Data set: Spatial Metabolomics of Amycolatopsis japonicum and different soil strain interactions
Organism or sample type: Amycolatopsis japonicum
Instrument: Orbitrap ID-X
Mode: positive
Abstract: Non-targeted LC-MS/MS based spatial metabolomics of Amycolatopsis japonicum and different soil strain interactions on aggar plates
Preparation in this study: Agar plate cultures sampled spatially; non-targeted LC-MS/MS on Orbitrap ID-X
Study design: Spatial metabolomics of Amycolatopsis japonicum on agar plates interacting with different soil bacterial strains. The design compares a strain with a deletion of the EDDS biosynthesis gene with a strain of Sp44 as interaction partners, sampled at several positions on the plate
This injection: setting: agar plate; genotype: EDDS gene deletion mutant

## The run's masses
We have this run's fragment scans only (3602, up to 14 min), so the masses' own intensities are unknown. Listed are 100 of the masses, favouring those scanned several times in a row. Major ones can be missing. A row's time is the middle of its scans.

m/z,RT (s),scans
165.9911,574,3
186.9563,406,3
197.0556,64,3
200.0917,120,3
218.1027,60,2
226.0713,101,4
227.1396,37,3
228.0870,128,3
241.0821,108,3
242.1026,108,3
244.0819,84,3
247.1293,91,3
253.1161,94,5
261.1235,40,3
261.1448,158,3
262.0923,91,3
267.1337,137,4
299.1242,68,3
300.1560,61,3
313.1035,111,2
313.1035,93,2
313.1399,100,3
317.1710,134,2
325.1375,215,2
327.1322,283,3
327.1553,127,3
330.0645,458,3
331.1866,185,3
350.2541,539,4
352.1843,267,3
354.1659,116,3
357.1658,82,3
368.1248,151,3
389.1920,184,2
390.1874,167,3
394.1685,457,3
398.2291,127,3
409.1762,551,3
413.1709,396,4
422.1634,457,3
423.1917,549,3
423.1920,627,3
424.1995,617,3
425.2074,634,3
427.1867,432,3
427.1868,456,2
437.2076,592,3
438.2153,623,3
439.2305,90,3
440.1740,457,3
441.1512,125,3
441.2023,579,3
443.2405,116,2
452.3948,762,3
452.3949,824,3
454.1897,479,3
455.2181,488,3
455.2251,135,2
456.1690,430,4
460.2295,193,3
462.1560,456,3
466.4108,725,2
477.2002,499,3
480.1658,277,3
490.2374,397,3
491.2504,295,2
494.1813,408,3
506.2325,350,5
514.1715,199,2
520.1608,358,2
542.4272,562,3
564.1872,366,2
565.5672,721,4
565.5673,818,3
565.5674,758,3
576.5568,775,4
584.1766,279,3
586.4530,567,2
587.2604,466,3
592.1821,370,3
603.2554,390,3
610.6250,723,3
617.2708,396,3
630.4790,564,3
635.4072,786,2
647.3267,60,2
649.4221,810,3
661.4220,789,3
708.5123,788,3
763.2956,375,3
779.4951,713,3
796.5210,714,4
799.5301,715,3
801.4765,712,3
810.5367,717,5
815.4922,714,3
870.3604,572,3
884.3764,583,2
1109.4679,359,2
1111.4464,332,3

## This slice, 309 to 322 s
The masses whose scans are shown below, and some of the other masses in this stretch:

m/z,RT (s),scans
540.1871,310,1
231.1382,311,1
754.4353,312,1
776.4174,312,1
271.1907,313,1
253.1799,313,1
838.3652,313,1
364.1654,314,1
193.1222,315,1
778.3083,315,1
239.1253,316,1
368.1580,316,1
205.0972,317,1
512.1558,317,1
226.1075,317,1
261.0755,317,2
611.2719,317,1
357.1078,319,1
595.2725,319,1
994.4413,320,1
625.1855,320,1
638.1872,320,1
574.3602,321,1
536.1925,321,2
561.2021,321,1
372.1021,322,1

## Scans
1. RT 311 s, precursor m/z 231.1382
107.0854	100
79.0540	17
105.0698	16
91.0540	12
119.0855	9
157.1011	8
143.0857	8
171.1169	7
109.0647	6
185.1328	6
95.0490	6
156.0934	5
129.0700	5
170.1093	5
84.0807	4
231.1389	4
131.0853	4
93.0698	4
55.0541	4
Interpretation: Composition C15H19O2+; not identified further.
Annotated peaks: m/z 55.0541 C4H7+ | m/z 79.0540 C6H7+ | m/z 91.0540 C7H7+ | m/z 93.0698 C7H9+ | m/z 95.0490 C6H7O+ | m/z 105.0698 C8H9+ | m/z 107.0854 C8H11+ | m/z 109.0647 C7H9O+ | m/z 119.0855 C9H11+ | m/z 129.0700 C10H9+ | m/z 131.0853 C10H11+ | m/z 143.0857 C11H11+ (C4H8O2 lost) | m/z 157.1011 C12H13+ (C3H6O2 lost) | m/z 171.1169 C13H15+ (C2H4O2 lost) | m/z 185.1328 C14H17+ (CH2O2 lost) | m/z 231.1389 C15H19O2+ (precursor)

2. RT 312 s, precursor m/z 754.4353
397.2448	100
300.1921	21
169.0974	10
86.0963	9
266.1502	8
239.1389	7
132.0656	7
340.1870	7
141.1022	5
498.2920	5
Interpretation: Low-mass fragments fit 169.0974 C8H13N2O2+, 141.1022 C7H13N2O+, 132.0656 C5H10NO3+, 86.0963 C5H12N+.

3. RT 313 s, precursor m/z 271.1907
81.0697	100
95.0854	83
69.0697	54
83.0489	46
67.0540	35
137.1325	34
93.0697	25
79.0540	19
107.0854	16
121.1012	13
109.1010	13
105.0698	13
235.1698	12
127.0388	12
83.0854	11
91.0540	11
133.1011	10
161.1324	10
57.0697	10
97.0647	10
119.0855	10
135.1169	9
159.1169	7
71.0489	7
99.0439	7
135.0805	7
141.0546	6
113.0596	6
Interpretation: Likely formula C15H26O4 ([M+H]+, ion C15H27O4+).
Annotated peaks: m/z 57.0697 C4H9+ | m/z 67.0540 C5H7+ | m/z 69.0697 C5H9+ | m/z 71.0489 C4H7O+ | m/z 79.0540 C6H7+ | m/z 81.0697 C6H9+ | m/z 83.0489 C5H7O+ | m/z 83.0854 C6H11+ | m/z 91.0540 C7H7+ | m/z 93.0697 C7H9+ | m/z 95.0854 C7H11+ | m/z 97.0647 C6H9O+ | m/z 99.0439 C5H7O2+ | m/z 105.0698 C8H9+ | m/z 107.0854 C8H11+ | m/z 109.1010 C8H13+ | m/z 113.0596 C6H9O2+ | m/z 119.0855 C9H11+ | m/z 121.1012 C9H13+ | m/z 127.0388 C6H7O3+ | m/z 133.1011 C10H13+ | m/z 135.0805 C9H11O+ | m/z 135.1169 C10H15+ | m/z 137.1325 C10H17+ | m/z 141.0546 C7H9O3+ | m/z 159.1169 C12H15+ | m/z 161.1324 C12H17+ | m/z 235.1698 C15H23O2+ (2 H2O lost)

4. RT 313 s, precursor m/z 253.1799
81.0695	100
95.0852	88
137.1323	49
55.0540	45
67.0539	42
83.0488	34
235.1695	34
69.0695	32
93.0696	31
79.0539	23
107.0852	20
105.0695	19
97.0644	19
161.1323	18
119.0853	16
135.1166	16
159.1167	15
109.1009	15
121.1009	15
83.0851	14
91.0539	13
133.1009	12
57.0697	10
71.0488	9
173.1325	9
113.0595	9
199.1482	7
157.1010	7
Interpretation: Appears at about the same time as scan 3, and together they fit one molecule, C15H26O4, as [M+H]+ there and [M+H-H2O]+ here. That would make the ion C15H25O3+.
Annotated peaks: m/z 55.0540 C4H7+ | m/z 57.0697 C4H9+ | m/z 67.0539 C5H7+ | m/z 69.0695 C5H9+ | m/z 71.0488 C4H7O+ | m/z 79.0539 C6H7+ | m/z 81.0695 C6H9+ | m/z 83.0488 C5H7O+ | m/z 83.0851 C6H11+ | m/z 91.0539 C7H7+ | m/z 93.0696 C7H9+ | m/z 95.0852 C7H11+ | m/z 97.0644 C6H9O+ | m/z 105.0695 C8H9+ | m/z 107.0852 C8H11+ | m/z 109.1009 C8H13+ | m/z 113.0595 C6H9O2+ | m/z 119.0853 C9H11+ | m/z 121.1009 C9H13+ | m/z 133.1009 C10H13+ | m/z 135.1166 C10H15+ | m/z 137.1323 C10H17+ | m/z 157.1010 C12H13+ | m/z 159.1167 C12H15+ | m/z 161.1323 C12H17+ (C3H8O3 lost) | m/z 173.1325 C13H17+ | m/z 199.1482 C15H19+ (3 H2O lost) | m/z 235.1695 C15H23O2+ (H2O lost)

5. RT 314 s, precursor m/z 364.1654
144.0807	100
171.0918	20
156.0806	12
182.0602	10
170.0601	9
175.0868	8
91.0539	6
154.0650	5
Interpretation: Likely formula C21H21N3O3 ([M+H]+, ion C21H22N3O3+).
Possible structures for C21H21N3O3 [M+H]+ (probability): O=C(O)C(Cc1ccccc1)NC(=O)C1Cc2c([nH]c3ccccc23)CN1 (in silico) (15%) | O=C(O)C(Cc1ccccc1)NC(=O)N1CCc2c([nH]c3ccccc23)C1 (4%) | something else (81%)
Annotated peaks: m/z 91.0539 C7H7+ | m/z 144.0807 C10H10N+ | m/z 154.0650 C11H8N+ | m/z 156.0806 C11H10N+ | m/z 170.0601 C11H8NO+ | m/z 171.0918 C11H11N2+ | m/z 175.0868 C10H11N2O+ | m/z 182.0602 C12H8NO+

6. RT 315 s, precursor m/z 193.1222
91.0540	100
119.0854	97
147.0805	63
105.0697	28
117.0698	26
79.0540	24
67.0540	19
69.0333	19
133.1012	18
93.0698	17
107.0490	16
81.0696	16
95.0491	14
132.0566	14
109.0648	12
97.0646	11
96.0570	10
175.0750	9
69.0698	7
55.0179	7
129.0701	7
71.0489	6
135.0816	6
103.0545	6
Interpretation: Ion formula probably C12H17O2+. This spectrum alone may not be enough to confirm it.
Annotated peaks: m/z 55.0179 C3H3O+ | m/z 67.0540 C5H7+ | m/z 69.0333 C4H5O+ | m/z 69.0698 C5H9+ | m/z 71.0489 C4H7O+ | m/z 79.0540 C6H7+ | m/z 81.0696 C6H9+ | m/z 91.0540 C7H7+ | m/z 93.0698 C7H9+ | m/z 95.0491 C6H7O+ (C6H10O lost) | m/z 97.0646 C6H9O+ (C6H8O lost) | m/z 103.0545 C8H7+ (C4H10O2 lost) | m/z 105.0697 C8H9+ (C4H8O2 lost) | m/z 107.0490 C7H7O+ (C5H10O lost) | m/z 109.0648 C7H9O+ (C5H8O lost) | m/z 117.0698 C9H9+ (C3H8O2 lost) | m/z 119.0854 C9H11+ (C3H6O2 lost) | m/z 129.0701 C10H9+ | m/z 132.0566 C9H8O+• | m/z 133.1012 C10H13+ (C2H4O2 lost) | m/z 147.0805 C10H11O+ (C2H6O lost)

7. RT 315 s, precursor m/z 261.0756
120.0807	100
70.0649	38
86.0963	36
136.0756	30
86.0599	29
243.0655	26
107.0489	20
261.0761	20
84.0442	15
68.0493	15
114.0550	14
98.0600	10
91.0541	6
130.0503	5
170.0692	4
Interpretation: Neutral losses: H2O to 243.0655. Low-mass fragments fit 130.0503 C5H8NO3+, 114.0550 C5H8NO2+, 107.0489 C7H7O+, 98.0600 C5H8NO+, 91.0541 C7H7+, 86.0963 C5H12N+, 86.0599 C4H8NO+, 84.0442 C4H6NO+, 70.0649 C4H8N+, 68.0493 C4H6N+. Possible markers: 86.0963 (leucine or isoleucine immonium), 84.0442 (glutamate or glutamine fragment), 70.0649 (proline immonium).

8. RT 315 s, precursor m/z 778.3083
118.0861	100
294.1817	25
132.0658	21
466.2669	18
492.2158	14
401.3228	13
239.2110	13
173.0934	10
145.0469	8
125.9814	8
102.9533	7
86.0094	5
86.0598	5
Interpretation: Low-mass fragments fit 132.0658 C5H10NO3+, 118.0861 C5H12NO2+, 86.0598 C4H8NO+.

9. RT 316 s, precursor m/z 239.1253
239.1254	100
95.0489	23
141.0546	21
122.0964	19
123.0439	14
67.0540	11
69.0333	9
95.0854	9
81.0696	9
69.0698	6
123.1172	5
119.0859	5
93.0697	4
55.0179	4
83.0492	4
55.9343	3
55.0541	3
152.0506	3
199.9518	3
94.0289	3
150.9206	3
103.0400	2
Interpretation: Likely formula C11H20O4 ([M+Na]+, ion C11H20NaO4+).
Possible structures for C11H20O4 [M+Na]+ (probability): Dimethyl azelate, COC(=O)CCCCCCCC(=O)OC (7%) | 10-Methoxy-10-oxodecanoic acid, COC(=O)CCCCCCCCC(=O)O (7%) | something else (86%)
Annotated peaks: m/z 55.0179 C3H3O+ | m/z 55.0541 C4H7+ | m/z 67.0540 C5H7+ | m/z 69.0333 C4H5O+ | m/z 69.0698 C5H9+ | m/z 81.0696 C6H9+ | m/z 83.0492 C5H7O+ | m/z 93.0697 C7H9+ | m/z 95.0489 C6H7O+ | m/z 95.0854 C7H11+ | m/z 119.0859 C9H11+ | m/z 123.0439 C7H7O2+ | m/z 123.1172 C9H15+ | m/z 141.0546 C7H9O3+ | m/z 239.1254 C11H20NaO4+ (precursor)

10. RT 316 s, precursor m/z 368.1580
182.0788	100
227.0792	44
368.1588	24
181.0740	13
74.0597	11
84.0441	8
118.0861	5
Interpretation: Likely formula C18H23N3O4 ([M+Na]+, ion C18H23N3NaO4+).
Possible structures for C18H23N3O4 [M+Na]+ (probability): CC(=O)NC(C(=O)NC(Cc1c[nH]c2ccccc12)C(=O)O)C(C)C (in silico) (10%) | something else (90%)
Annotated peaks: m/z 74.0597 C3H8NO+ | m/z 84.0441 C4H6NO+ | m/z 118.0861 C5H12NO2+ | m/z 181.0740 C10H10N2Na+ | m/z 182.0788 C7H13NNaO3+ | m/z 227.0792 C11H12N2NaO2+ | m/z 368.1588 C18H23N3NaO4+ (precursor)

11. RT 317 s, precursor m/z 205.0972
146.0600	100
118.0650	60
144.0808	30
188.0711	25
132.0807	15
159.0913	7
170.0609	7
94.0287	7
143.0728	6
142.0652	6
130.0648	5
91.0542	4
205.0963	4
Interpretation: [M+H]+, C11H12N2O2, NC(Cc1c[nH]c2ccccc12)C(=O)O, Tryptophan [level 2].
Annotated peaks: m/z 91.0542 C7H7+ | m/z 118.0650 C8H8N+ from *c1c[nH]c2ccccc12 | m/z 130.0648 C9H8N+ indolylmethyl (quinolinium) | m/z 132.0807 C9H10N+ from *Cc1c[nH]c2ccccc12 | m/z 142.0652 C10H8N+ (CH5NO2 lost) | m/z 144.0808 C10H10N+ (CH3NO2 lost) | m/z 146.0600 C9H8NO+ (C2H5NO lost) | m/z 159.0913 C10H11N2+ tryptophan immonium | m/z 170.0609 C11H8NO+ (H2O + NH3 lost) | m/z 188.0711 C11H10NO2+ (NH3 lost) | m/z 205.0963 C11H13N2O2+ (precursor)

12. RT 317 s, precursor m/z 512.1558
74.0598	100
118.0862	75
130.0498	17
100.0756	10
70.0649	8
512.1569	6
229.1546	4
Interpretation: Low-mass fragments fit 130.0498 C5H8NO3+, 118.0862 C5H12NO2+, 100.0756 C5H10NO+, 74.0598 C3H8NO+, 70.0649 C4H8N+.

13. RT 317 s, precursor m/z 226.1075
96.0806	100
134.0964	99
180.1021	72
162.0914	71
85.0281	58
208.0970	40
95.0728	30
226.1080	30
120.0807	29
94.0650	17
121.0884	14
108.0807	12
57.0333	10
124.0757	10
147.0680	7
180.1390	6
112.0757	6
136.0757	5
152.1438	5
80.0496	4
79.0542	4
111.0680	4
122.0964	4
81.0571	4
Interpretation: [M+H]+ of C11H15NO4; a weak lead is 2-(2,5-dimethylpyrrol-1-yl)pentanedioic acid, Cc1ccc(C)n1C(CCC(=O)O)C(=O)O or something close to it.
Possible structures for C11H15NO4 [M+H]+ (probability): 2-(2,5-dimethylpyrrol-1-yl)pentanedioic acid, Cc1ccc(C)n1C(CCC(=O)O)C(=O)O (30%) | something else (70%)
Annotated peaks: m/z 57.0333 C3H5O+ | m/z 79.0542 C6H7+ | m/z 80.0496 C5H6N+ | m/z 85.0281 C4H5O2+ | m/z 94.0650 C6H8N+ | m/z 96.0806 C6H10N+ | m/z 108.0807 C7H10N+ | m/z 112.0757 C6H10NO+ | m/z 120.0807 C8H10N+ | m/z 121.0884 C8H11N+• | m/z 122.0964 C8H12N+ | m/z 124.0757 C7H10NO+ | m/z 134.0964 C9H12N+ (C2H4O4 lost) | m/z 136.0757 C8H10NO+ (C3H6O3 lost) | m/z 162.0914 C10H12NO+ (CH2O2 + H2O lost) | m/z 180.1021 C10H14NO2+ (CH2O2 lost) | m/z 208.0970 C11H14NO3+ (H2O lost) | m/z 226.1080 C11H16NO4+ (precursor)

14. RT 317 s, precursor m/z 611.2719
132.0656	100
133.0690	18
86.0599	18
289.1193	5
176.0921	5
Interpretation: Low-mass fragments fit 132.0656 C5H10NO3+, 86.0599 C4H8NO+.

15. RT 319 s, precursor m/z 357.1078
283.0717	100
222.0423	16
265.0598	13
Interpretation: Formula candidates: C18H17N2O6+ 0.44.

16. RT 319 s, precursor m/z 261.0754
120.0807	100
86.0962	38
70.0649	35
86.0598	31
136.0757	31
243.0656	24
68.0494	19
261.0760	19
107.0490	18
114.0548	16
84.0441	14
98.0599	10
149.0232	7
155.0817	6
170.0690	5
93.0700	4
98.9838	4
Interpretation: Formula candidates: C9H14ClN4O3+ 0.11. Neutral losses: H2O to 243.0656. Low-mass fragments fit 155.0817 C7H11N2O2+, 114.0548 C5H8NO2+, 107.0490 C7H7O+, 98.0599 C5H8NO+, 86.0962 C5H12N+, 86.0598 C4H8NO+, 84.0441 C4H6NO+, 70.0649 C4H8N+, 68.0494 C4H6N+. Possible markers: 86.0962 (leucine or isoleucine immonium), 70.0649 (proline immonium).

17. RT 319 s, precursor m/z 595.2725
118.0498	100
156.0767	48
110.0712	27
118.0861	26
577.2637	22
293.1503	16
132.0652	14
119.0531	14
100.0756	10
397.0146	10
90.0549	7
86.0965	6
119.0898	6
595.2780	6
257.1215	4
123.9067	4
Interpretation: Low-mass fragments fit 156.0767 C6H10N3O2+, 132.0652 C5H10NO3+, 118.0861 C5H12NO2+, 118.0498 C4H8NO3+, 110.0712 C5H8N3+, 100.0756 C5H10NO+, 90.0549 C3H8NO2+, 86.0965 C5H12N+. Possible markers: 110.0712 (histidine immonium).

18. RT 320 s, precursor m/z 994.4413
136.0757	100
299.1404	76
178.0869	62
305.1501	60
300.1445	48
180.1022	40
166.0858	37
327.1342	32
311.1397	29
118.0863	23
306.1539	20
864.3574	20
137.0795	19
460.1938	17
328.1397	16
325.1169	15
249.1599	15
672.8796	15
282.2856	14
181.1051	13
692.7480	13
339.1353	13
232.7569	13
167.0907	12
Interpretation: Low-mass fragments fit 136.0757 C8H10NO+, 118.0863 C5H12NO2+. Possible markers: 136.0757 (tyrosine immonium).

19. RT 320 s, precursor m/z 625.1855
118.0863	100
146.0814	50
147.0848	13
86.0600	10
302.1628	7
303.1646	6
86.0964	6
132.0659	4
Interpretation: Formula candidates: C31H33N2O10S+ 0.27. Low-mass fragments fit 146.0814 C6H12NO3+, 118.0863 C5H12NO2+, 86.0964 C5H12N+, 86.0600 C4H8NO+.

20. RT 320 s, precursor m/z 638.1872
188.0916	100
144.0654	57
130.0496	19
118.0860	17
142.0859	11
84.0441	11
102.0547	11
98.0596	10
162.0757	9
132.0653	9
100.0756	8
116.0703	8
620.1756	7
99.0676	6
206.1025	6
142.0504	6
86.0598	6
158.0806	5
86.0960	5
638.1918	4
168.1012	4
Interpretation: Formula candidates: C32H32NO13+ 0.87. If right, neutral C32H31NO13, [M+H]+. Under C32H32NO13+: assigned product ions: 620.1756 C32H30NO12+, 206.1025 C8H16NO5+, 188.0916 C8H14NO4+, 168.1012 C9H14NO2+, 162.0757 C6H12NO4+, 158.0806 C7H12NO3+, 144.0654 C6H10NO3+, 142.0859 C7H12NO2+, 142.0504 C6H8NO3+, 132.0653 C5H10NO3+, 130.0496 C5H8NO3+, 118.0860 C5H12NO2+, 116.0703 C5H10NO2+, 102.0547 C4H8NO2+, 100.0756 C5H10NO+, 98.0596 C5H8NO+, 86.0960 C5H12N+, 86.0598 C4H8NO+, 84.0441 C4H6NO+.

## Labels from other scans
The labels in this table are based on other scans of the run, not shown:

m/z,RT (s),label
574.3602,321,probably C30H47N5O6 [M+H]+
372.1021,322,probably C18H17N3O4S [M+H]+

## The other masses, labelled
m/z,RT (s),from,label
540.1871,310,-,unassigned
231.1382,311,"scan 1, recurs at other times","C15H19O2+ (perhaps background, or a peak's tail)"
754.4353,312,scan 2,unassigned
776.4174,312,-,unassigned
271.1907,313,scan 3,probably C15H26O4 [M+H]+
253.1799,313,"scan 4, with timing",probably [M+H-H2O]+ of the molecule that gives 271.1907 (C15H26O4)
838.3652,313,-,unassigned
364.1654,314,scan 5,probably C21H21N3O3 [M+H]+
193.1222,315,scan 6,tentatively C12H17O2+
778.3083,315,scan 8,unassigned
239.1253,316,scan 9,probably C11H20O4 [M+Na]+
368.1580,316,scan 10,probably C18H23N3O4 [M+Na]+
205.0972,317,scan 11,"putatively Tryptophan, C11H12N2O2 [M+H]+"
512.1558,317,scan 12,unassigned
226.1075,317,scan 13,"tentatively 2-(2,5-dimethylpyrrol-1-yl)pentanedioic acid or an isomer, C11H15NO4 [M+H]+"
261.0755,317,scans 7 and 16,unassigned
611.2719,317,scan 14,unassigned
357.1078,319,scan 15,unassigned
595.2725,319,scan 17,unassigned
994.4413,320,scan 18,unassigned
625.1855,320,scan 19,unassigned
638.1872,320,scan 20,unassigned
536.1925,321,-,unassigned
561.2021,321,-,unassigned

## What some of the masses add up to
- At 313 s, 2 masses probably come from one molecule, C15H26O4: 271.1907 [M+H]+ and 253.1799 [M+H-H2O]+.